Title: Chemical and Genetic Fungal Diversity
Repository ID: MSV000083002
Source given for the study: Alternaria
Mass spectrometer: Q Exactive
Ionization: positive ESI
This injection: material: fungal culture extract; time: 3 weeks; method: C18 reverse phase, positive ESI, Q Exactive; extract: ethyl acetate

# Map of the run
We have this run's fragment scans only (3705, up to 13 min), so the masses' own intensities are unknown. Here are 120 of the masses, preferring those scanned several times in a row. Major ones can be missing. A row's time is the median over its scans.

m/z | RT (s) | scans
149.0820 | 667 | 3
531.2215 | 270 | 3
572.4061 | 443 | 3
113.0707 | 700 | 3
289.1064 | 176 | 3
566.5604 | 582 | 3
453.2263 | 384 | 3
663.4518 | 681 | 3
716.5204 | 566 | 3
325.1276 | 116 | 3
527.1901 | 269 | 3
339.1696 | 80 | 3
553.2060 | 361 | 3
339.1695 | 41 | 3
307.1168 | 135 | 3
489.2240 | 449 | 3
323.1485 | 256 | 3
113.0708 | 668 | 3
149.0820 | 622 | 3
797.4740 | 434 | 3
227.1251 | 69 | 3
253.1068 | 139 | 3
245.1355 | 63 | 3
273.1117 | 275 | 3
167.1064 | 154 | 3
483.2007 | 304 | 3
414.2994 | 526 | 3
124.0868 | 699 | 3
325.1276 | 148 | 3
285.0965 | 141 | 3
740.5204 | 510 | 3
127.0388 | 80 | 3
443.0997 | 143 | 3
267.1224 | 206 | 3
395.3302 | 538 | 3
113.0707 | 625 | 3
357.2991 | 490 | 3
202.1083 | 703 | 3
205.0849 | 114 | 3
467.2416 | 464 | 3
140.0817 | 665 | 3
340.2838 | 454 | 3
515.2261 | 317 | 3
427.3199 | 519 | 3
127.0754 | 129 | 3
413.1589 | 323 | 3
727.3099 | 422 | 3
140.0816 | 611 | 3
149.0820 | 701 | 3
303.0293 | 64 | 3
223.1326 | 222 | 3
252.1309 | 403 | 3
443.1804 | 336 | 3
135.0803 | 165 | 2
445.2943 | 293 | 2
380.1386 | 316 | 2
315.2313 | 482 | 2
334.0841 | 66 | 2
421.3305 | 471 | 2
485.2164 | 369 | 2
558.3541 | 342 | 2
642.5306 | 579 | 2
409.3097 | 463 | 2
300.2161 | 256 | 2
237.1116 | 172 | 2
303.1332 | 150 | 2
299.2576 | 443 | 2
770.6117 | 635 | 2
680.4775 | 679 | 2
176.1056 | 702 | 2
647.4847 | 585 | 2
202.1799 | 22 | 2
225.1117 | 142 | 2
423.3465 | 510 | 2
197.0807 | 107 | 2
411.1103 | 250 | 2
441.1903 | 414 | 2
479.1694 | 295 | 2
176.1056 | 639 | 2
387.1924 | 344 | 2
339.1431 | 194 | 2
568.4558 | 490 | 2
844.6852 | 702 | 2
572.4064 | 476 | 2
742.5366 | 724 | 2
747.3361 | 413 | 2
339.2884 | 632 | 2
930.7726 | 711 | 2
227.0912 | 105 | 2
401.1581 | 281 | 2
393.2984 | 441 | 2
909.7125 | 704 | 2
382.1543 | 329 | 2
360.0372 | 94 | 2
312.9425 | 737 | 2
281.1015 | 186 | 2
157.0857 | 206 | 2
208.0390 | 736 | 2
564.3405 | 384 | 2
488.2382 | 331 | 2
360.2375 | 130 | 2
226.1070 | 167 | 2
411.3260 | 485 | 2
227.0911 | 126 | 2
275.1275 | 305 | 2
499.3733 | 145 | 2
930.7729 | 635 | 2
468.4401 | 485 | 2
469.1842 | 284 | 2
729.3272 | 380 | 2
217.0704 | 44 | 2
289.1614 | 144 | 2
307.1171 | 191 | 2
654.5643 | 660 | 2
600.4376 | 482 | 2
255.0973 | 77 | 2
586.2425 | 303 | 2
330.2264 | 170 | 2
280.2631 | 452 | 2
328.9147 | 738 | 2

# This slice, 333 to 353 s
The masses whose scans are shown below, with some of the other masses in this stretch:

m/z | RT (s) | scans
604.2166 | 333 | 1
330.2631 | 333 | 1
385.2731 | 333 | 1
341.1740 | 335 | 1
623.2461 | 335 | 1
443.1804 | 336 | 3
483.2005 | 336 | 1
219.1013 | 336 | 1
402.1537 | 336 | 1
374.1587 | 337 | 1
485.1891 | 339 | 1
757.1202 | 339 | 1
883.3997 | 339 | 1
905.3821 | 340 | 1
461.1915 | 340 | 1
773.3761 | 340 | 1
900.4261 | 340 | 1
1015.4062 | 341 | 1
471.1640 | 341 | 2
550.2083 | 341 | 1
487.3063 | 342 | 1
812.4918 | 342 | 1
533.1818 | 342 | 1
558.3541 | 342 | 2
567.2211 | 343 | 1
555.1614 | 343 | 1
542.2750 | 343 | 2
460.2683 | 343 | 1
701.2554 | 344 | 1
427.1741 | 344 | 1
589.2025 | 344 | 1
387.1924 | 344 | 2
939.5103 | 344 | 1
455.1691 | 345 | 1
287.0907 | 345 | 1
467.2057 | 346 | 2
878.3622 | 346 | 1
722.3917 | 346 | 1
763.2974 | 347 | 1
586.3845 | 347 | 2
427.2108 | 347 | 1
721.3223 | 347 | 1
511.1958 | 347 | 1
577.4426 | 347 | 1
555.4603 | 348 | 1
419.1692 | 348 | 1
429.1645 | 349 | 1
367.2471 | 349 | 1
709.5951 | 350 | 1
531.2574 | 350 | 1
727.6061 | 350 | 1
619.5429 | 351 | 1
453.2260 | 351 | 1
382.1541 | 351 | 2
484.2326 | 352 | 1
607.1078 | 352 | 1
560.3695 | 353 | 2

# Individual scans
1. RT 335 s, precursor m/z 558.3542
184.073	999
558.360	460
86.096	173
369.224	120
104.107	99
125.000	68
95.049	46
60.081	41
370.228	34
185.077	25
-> [M+H]+ of LPC 21:4, C29H52NO7P (rule-based lipid annotation). The chain is known only by its carbons and double bonds.
Peak formulas, by exact mass: 558.360 C29H53NO7P+ precursor | 184.073 C5H15NO4P+ | 125.000 C2H6O4P+ | 104.107 C5H14NO+ | 95.049 C6H7O+ | 86.096 C5H12N+ | 60.081 C3H10N+

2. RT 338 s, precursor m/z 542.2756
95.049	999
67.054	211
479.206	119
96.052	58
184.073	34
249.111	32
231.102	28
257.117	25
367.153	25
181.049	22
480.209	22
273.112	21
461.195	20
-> Level 3: related to the [M+NH4]+ ion of bisorbibutenolide, CC=CC=CC(=O)C1C(C2(C)OC(=O)C(C)=C2O)C2C(=C(O)C=CC=CC)C(=O)C1(C)C(=O)C2(C)O, with +C2H4 (+28.0313 Da). So [M+NH4]+ of C30H36O8. The scaffold is a hypothesis.
Peak formulas, by exact mass: 273.112 C16H17O4+ | 257.117 C16H17O3+ | 231.102 C14H15O3+ | 95.049 C6H7O+ | 67.054 C5H7+

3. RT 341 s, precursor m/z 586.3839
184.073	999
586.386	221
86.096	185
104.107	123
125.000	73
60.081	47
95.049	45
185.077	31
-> lysophosphatidylcholine; LPC 23:4; C31H56NO7P; [M+H]+.
Peak formulas, by exact mass: 586.386 C31H57NO7P+ precursor | 184.073 C5H15NO4P+ | 125.000 C2H6O4P+ | 104.107 C5H14NO+ | 95.049 C6H7O+ | 86.096 C5H12N+ | 60.081 C3H10N+

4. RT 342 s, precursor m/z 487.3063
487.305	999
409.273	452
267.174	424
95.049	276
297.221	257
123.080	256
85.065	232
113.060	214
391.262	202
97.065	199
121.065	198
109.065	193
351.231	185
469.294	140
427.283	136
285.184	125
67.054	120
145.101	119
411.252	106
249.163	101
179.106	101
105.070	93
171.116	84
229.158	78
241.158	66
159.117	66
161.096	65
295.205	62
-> Likely formula C29H42O6 ([M+H]+, ion C29H43O6+). (p = 0.76). Likely class: Steroids and steroid derivatives.
Peak formulas, by exact mass: 487.305 C29H43O6+ precursor | 469.294 C29H41O5+ | 427.283 C27H39O4+ | 411.252 C26H35O4+ | 409.273 C27H37O3+ | 391.262 C27H35O2+ | 351.231 C24H31O2+ | 297.221 C21H29O+ | 295.205 C21H27O+ | 285.184 C19H25O2+ | 267.174 C19H23O+ | 249.163 C19H21+ | 241.158 C17H21O+ | 229.158 C16H21O+ | 179.106 C11H15O2+ | 171.116 C13H15+ | 161.096 C11H13O+ | 159.117 C12H15+ | 145.101 C11H13+ | 123.080 C8H11O+ | 121.065 C8H9O+ | 113.060 C6H9O2+ | 109.065 C7H9O+ | 105.070 C8H9+ | 97.065 C6H9O+ | 95.049 C6H7O+ | 85.065 C5H9O+ | 67.054 C5H7+

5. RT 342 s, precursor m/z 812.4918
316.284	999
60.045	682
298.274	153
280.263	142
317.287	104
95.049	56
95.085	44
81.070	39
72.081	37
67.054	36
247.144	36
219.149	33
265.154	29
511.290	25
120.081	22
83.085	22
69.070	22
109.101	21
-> By mass alone: 95.049 C6H7O+, 60.045 C2H6NO+. No formula scored well. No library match.

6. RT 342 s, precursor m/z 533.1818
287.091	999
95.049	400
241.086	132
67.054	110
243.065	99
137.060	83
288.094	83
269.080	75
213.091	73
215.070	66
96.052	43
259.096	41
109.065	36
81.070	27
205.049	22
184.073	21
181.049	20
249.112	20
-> Best ion formula, uncertain: C30H29O9+. Another ion of the same compound would help confirm this. (p = 0.71).
Peak formulas, by exact mass: 287.091 C16H15O5+ | 269.080 C16H13O4+ | 259.096 C15H15O4+ | 243.065 C14H11O4+ | 241.086 C15H13O3+ | 215.070 C13H11O3+ | 213.091 C14H13O2+ | 137.060 C8H9O2+ | 95.049 C6H7O+ | 67.054 C5H7+

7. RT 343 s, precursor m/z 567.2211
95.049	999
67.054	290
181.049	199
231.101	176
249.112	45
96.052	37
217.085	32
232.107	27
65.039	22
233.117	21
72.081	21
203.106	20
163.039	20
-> Composition C31H35O10+; not identified further. (p = 0.96).
Peak formulas, by exact mass: 249.112 C14H17O4+ | 231.101 C14H15O3+ | 181.049 C9H9O4+ | 95.049 C6H7O+ | 67.054 C5H7+

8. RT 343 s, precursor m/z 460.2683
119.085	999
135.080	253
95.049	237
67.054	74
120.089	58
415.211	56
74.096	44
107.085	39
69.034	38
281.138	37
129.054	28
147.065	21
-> Best ion formula, uncertain: C26H38NO6+. This scan alone may not settle the call. (p = 0.85).
Peak formulas, by exact mass: 415.211 C24H31O6+ | 135.080 C9H11O+ | 119.085 C9H11+ | 95.049 C6H7O+ | 74.096 C4H12N+ | 67.054 C5H7+

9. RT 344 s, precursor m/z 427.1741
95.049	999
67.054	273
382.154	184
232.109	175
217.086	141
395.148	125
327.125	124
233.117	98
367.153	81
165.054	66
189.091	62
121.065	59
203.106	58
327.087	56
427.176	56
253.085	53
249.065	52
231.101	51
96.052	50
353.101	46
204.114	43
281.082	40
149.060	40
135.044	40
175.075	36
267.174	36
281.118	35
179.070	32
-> Likely formula C24H26O7 ([M+H]+, ion C24H27O7+). (p = 0.83).
Peak formulas, by exact mass: 427.176 C24H27O7+ precursor | 395.148 C23H23O6+ | 367.153 C22H23O5+ | 353.101 C20H17O6+ | 253.085 C16H13O3+ | 233.117 C14H17O3+ | 232.109 C14H16O3+• | 231.101 C14H15O3+ | 217.086 C13H13O3+ | 203.106 C13H15O2+ | 189.091 C12H13O2+ | 165.054 C9H9O3+ | 149.060 C9H9O2+ | 121.065 C8H9O+ | 95.049 C6H7O+ | 67.054 C5H7+

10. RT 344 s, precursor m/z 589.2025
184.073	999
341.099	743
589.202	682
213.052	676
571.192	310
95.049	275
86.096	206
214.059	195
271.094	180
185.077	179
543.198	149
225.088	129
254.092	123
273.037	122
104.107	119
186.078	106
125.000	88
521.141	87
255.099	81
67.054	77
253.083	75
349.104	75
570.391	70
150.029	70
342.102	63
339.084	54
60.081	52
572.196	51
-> Neutral losses: H2O to 571.192, CH2O2 to 543.198. By mass alone: 104.107 C5H14NO+, 95.049 C6H7O+, 86.096 C5H12N+, 67.054 C5H7+, 60.081 C3H10N+. No formula scored well. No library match.

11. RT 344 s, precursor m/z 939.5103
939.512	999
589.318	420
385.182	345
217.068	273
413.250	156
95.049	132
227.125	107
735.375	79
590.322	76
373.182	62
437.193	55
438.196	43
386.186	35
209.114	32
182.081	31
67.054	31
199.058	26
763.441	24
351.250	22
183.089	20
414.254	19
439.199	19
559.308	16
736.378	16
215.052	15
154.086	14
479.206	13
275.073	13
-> By mass alone: 95.049 C6H7O+, 67.054 C5H7+. No formula scored well. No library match.

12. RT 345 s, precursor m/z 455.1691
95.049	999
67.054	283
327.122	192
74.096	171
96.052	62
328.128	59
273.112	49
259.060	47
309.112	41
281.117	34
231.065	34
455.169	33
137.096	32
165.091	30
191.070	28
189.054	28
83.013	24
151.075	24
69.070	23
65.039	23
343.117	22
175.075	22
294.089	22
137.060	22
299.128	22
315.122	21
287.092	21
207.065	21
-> By mass alone: 95.049 C6H7O+, 74.096 C4H12N+, 67.054 C5H7+. No formula scored well. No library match.

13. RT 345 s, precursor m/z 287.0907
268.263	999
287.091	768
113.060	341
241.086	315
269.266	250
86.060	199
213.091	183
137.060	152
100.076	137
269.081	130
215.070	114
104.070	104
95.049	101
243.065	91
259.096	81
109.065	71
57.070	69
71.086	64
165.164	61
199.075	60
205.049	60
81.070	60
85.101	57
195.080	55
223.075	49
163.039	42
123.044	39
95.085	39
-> Composition C16H15O5+; not identified further.

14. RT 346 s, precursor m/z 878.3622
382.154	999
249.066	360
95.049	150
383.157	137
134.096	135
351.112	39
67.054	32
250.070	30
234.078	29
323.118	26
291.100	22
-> By mass alone: 134.096 C9H12N+, 95.049 C6H7O+. No formula scored well. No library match.

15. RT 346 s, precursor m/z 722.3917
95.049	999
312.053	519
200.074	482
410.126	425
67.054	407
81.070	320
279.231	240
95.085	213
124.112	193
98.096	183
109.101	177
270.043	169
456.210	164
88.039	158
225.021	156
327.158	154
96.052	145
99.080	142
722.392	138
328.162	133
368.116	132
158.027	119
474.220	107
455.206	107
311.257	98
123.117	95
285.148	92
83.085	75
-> By mass alone: 124.112 C8H14N+, 123.117 C9H15+, 109.101 C8H13+, 99.080 C6H11O+, 98.096 C6H12N+, 95.085 C7H11+, 95.049 C6H7O+, 88.039 C3H6NO2+, 83.085 C6H11+, 81.070 C6H9+, 67.054 C5H7+. No formula scored well. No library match.

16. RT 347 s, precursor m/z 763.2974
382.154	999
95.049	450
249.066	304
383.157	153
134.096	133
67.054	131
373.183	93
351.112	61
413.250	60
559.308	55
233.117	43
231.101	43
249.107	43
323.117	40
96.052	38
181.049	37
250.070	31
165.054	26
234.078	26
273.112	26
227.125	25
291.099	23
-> Composition C48H39N6O4+; not identified further. (p = 0.92). Likely class: Pyrimidodiazepines.
Peak formulas, by exact mass: 382.154 C24H20N3O2+ | 351.112 C23H15N2O2+ | 249.066 C15H9N2O2+ | 233.117 C14H17O3+ | 231.101 C14H15O3+ | 134.096 C9H12N+ | 95.049 C6H7O+ | 67.054 C5H7+

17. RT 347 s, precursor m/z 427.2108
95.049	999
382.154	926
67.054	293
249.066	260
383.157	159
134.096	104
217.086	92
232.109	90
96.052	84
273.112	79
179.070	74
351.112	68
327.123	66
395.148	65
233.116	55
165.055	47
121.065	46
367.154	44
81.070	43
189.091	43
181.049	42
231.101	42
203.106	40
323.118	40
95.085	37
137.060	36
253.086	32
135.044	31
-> Best ion formula, uncertain: C25H31O6+. Some main peaks are unassigned, so the spectrum may be mixed.

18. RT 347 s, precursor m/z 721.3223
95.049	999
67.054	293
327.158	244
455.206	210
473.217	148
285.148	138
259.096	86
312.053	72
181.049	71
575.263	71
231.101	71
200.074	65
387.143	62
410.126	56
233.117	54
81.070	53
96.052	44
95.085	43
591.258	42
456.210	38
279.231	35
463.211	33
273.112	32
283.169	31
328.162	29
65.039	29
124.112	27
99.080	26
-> By mass alone: 95.049 C6H7O+, 81.070 C6H9+, 67.054 C5H7+. No formula scored well. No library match.

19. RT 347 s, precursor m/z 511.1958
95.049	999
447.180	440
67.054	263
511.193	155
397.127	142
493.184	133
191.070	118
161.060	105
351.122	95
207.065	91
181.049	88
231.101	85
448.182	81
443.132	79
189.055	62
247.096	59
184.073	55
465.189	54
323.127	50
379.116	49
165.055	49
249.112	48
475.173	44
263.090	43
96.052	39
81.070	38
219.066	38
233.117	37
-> Composition C28H31O9+; not identified further. (p = 0.99).
Peak formulas, by exact mass: 511.193 C28H31O9+ precursor | 493.184 C28H29O8+ | 475.173 C28H27O7+ | 465.189 C27H29O7+ | 447.180 C27H27O6+ | 443.132 C23H23O9+ | 397.127 C22H21O7+ | 379.116 C22H19O6+ | 351.122 C21H19O5+ | 323.127 C20H19O4+ | 263.090 C14H15O5+ | 249.112 C14H17O4+ | 247.096 C14H15O4+ | 231.101 C14H15O3+ | 207.065 C11H11O4+ | 191.070 C11H11O3+ | 189.055 C11H9O3+ | 181.049 C9H9O4+ | 165.055 C9H9O3+ | 161.060 C10H9O2+ | 95.049 C6H7O+ | 67.054 C5H7+

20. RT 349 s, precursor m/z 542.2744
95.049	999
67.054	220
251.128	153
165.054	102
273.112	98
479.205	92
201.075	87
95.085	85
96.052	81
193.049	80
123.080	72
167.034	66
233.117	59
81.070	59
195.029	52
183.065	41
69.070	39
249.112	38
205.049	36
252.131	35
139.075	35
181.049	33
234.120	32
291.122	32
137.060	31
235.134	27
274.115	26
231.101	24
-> Best ion formula, uncertain: C30H40NO8+. (p = 0.84).
Peak formulas, by exact mass: 479.205 C28H31O7+ | 273.112 C16H17O4+ | 251.128 C14H19O4+ | 233.117 C14H17O3+ | 201.075 C9H13O5+ | 195.029 C9H7O5+ | 193.049 C10H9O4+ | 183.065 C9H11O4+ | 167.034 C8H7O4+ | 165.054 C9H9O3+ | 123.080 C8H11O+ | 95.085 C7H11+ | 95.049 C6H7O+ | 81.070 C6H9+ | 67.054 C5H7+

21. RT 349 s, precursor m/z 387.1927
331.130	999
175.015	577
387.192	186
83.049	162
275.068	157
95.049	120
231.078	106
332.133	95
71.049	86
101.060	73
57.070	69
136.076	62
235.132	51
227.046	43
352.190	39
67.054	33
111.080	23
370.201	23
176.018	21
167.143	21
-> Best ion formula, uncertain: C21H27N2O5+.

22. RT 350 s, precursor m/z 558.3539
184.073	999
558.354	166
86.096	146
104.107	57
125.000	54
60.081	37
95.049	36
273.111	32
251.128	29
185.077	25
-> Fragments are those of a lysophosphatidylcholine. Mass fits LPC 21:4, C29H52NO7P, as [M+H]+. Double-bond position and branching are not determined.
Peak formulas, by exact mass: 558.354 C29H53NO7P+ precursor | 184.073 C5H15NO4P+ | 125.000 C2H6O4P+ | 104.107 C5H14NO+ | 86.096 C5H12N+

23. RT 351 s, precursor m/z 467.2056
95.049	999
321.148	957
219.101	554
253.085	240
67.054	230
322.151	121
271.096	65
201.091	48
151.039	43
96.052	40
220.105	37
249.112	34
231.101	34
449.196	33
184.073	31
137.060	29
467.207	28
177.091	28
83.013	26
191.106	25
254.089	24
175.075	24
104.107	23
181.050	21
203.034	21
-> Best ion formula, uncertain: C27H31O7+. (p = 0.78).
Peak formulas, by exact mass: 467.207 C27H31O7+ precursor | 321.148 C21H21O3+ | 271.096 C16H15O4+ | 253.085 C16H13O3+ | 219.101 C13H15O3+ | 201.091 C13H13O2+ | 151.039 C8H7O3+ | 95.049 C6H7O+ | 67.054 C5H7+

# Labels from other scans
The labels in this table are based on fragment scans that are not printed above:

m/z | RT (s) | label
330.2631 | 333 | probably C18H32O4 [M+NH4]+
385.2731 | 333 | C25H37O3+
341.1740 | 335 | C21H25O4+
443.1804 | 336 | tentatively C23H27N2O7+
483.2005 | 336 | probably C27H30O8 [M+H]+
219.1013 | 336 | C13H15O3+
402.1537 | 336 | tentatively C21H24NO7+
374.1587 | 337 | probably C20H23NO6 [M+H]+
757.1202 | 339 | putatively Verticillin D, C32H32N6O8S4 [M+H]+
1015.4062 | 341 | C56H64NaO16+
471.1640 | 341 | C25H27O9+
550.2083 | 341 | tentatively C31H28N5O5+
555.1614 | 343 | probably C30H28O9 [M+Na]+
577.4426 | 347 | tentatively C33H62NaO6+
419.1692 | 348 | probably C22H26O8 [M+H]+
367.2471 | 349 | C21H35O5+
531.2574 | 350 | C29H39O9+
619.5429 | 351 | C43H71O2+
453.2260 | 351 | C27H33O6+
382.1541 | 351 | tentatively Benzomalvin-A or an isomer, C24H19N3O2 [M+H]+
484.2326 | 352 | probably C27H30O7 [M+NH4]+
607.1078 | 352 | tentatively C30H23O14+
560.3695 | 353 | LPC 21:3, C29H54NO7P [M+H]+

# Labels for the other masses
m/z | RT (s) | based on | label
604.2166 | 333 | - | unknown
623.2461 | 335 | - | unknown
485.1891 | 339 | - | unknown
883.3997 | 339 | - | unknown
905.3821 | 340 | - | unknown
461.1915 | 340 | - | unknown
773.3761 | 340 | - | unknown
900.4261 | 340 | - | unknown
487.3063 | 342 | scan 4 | probably C29H42O6 [M+H]+
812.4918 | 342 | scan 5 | unknown
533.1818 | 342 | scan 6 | tentatively C30H29O9+
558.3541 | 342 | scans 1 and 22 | LPC 21:4, C29H52NO7P [M+H]+
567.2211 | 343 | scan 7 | C31H35O10+
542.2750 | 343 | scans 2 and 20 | probably C30H36O8 [M+NH4]+
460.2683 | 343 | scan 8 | tentatively C26H38NO6+
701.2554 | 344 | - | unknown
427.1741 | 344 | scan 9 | probably C24H26O7 [M+H]+
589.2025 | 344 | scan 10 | unknown
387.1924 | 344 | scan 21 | tentatively C21H27N2O5+
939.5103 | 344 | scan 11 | unknown
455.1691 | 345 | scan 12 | unknown
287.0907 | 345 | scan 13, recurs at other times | probably C16H15O5+ (perhaps background, or a peak's tail)
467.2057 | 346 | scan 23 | tentatively C27H31O7+
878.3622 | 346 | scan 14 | unknown
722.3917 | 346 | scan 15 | unknown
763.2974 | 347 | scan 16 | C48H39N6O4+
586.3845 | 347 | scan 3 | LPC 23:4, C31H56NO7P [M+H]+
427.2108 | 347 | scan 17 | tentatively C25H31O6+ (the spectrum may be mixed)
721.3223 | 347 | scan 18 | unknown
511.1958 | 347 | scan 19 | C28H31O9+
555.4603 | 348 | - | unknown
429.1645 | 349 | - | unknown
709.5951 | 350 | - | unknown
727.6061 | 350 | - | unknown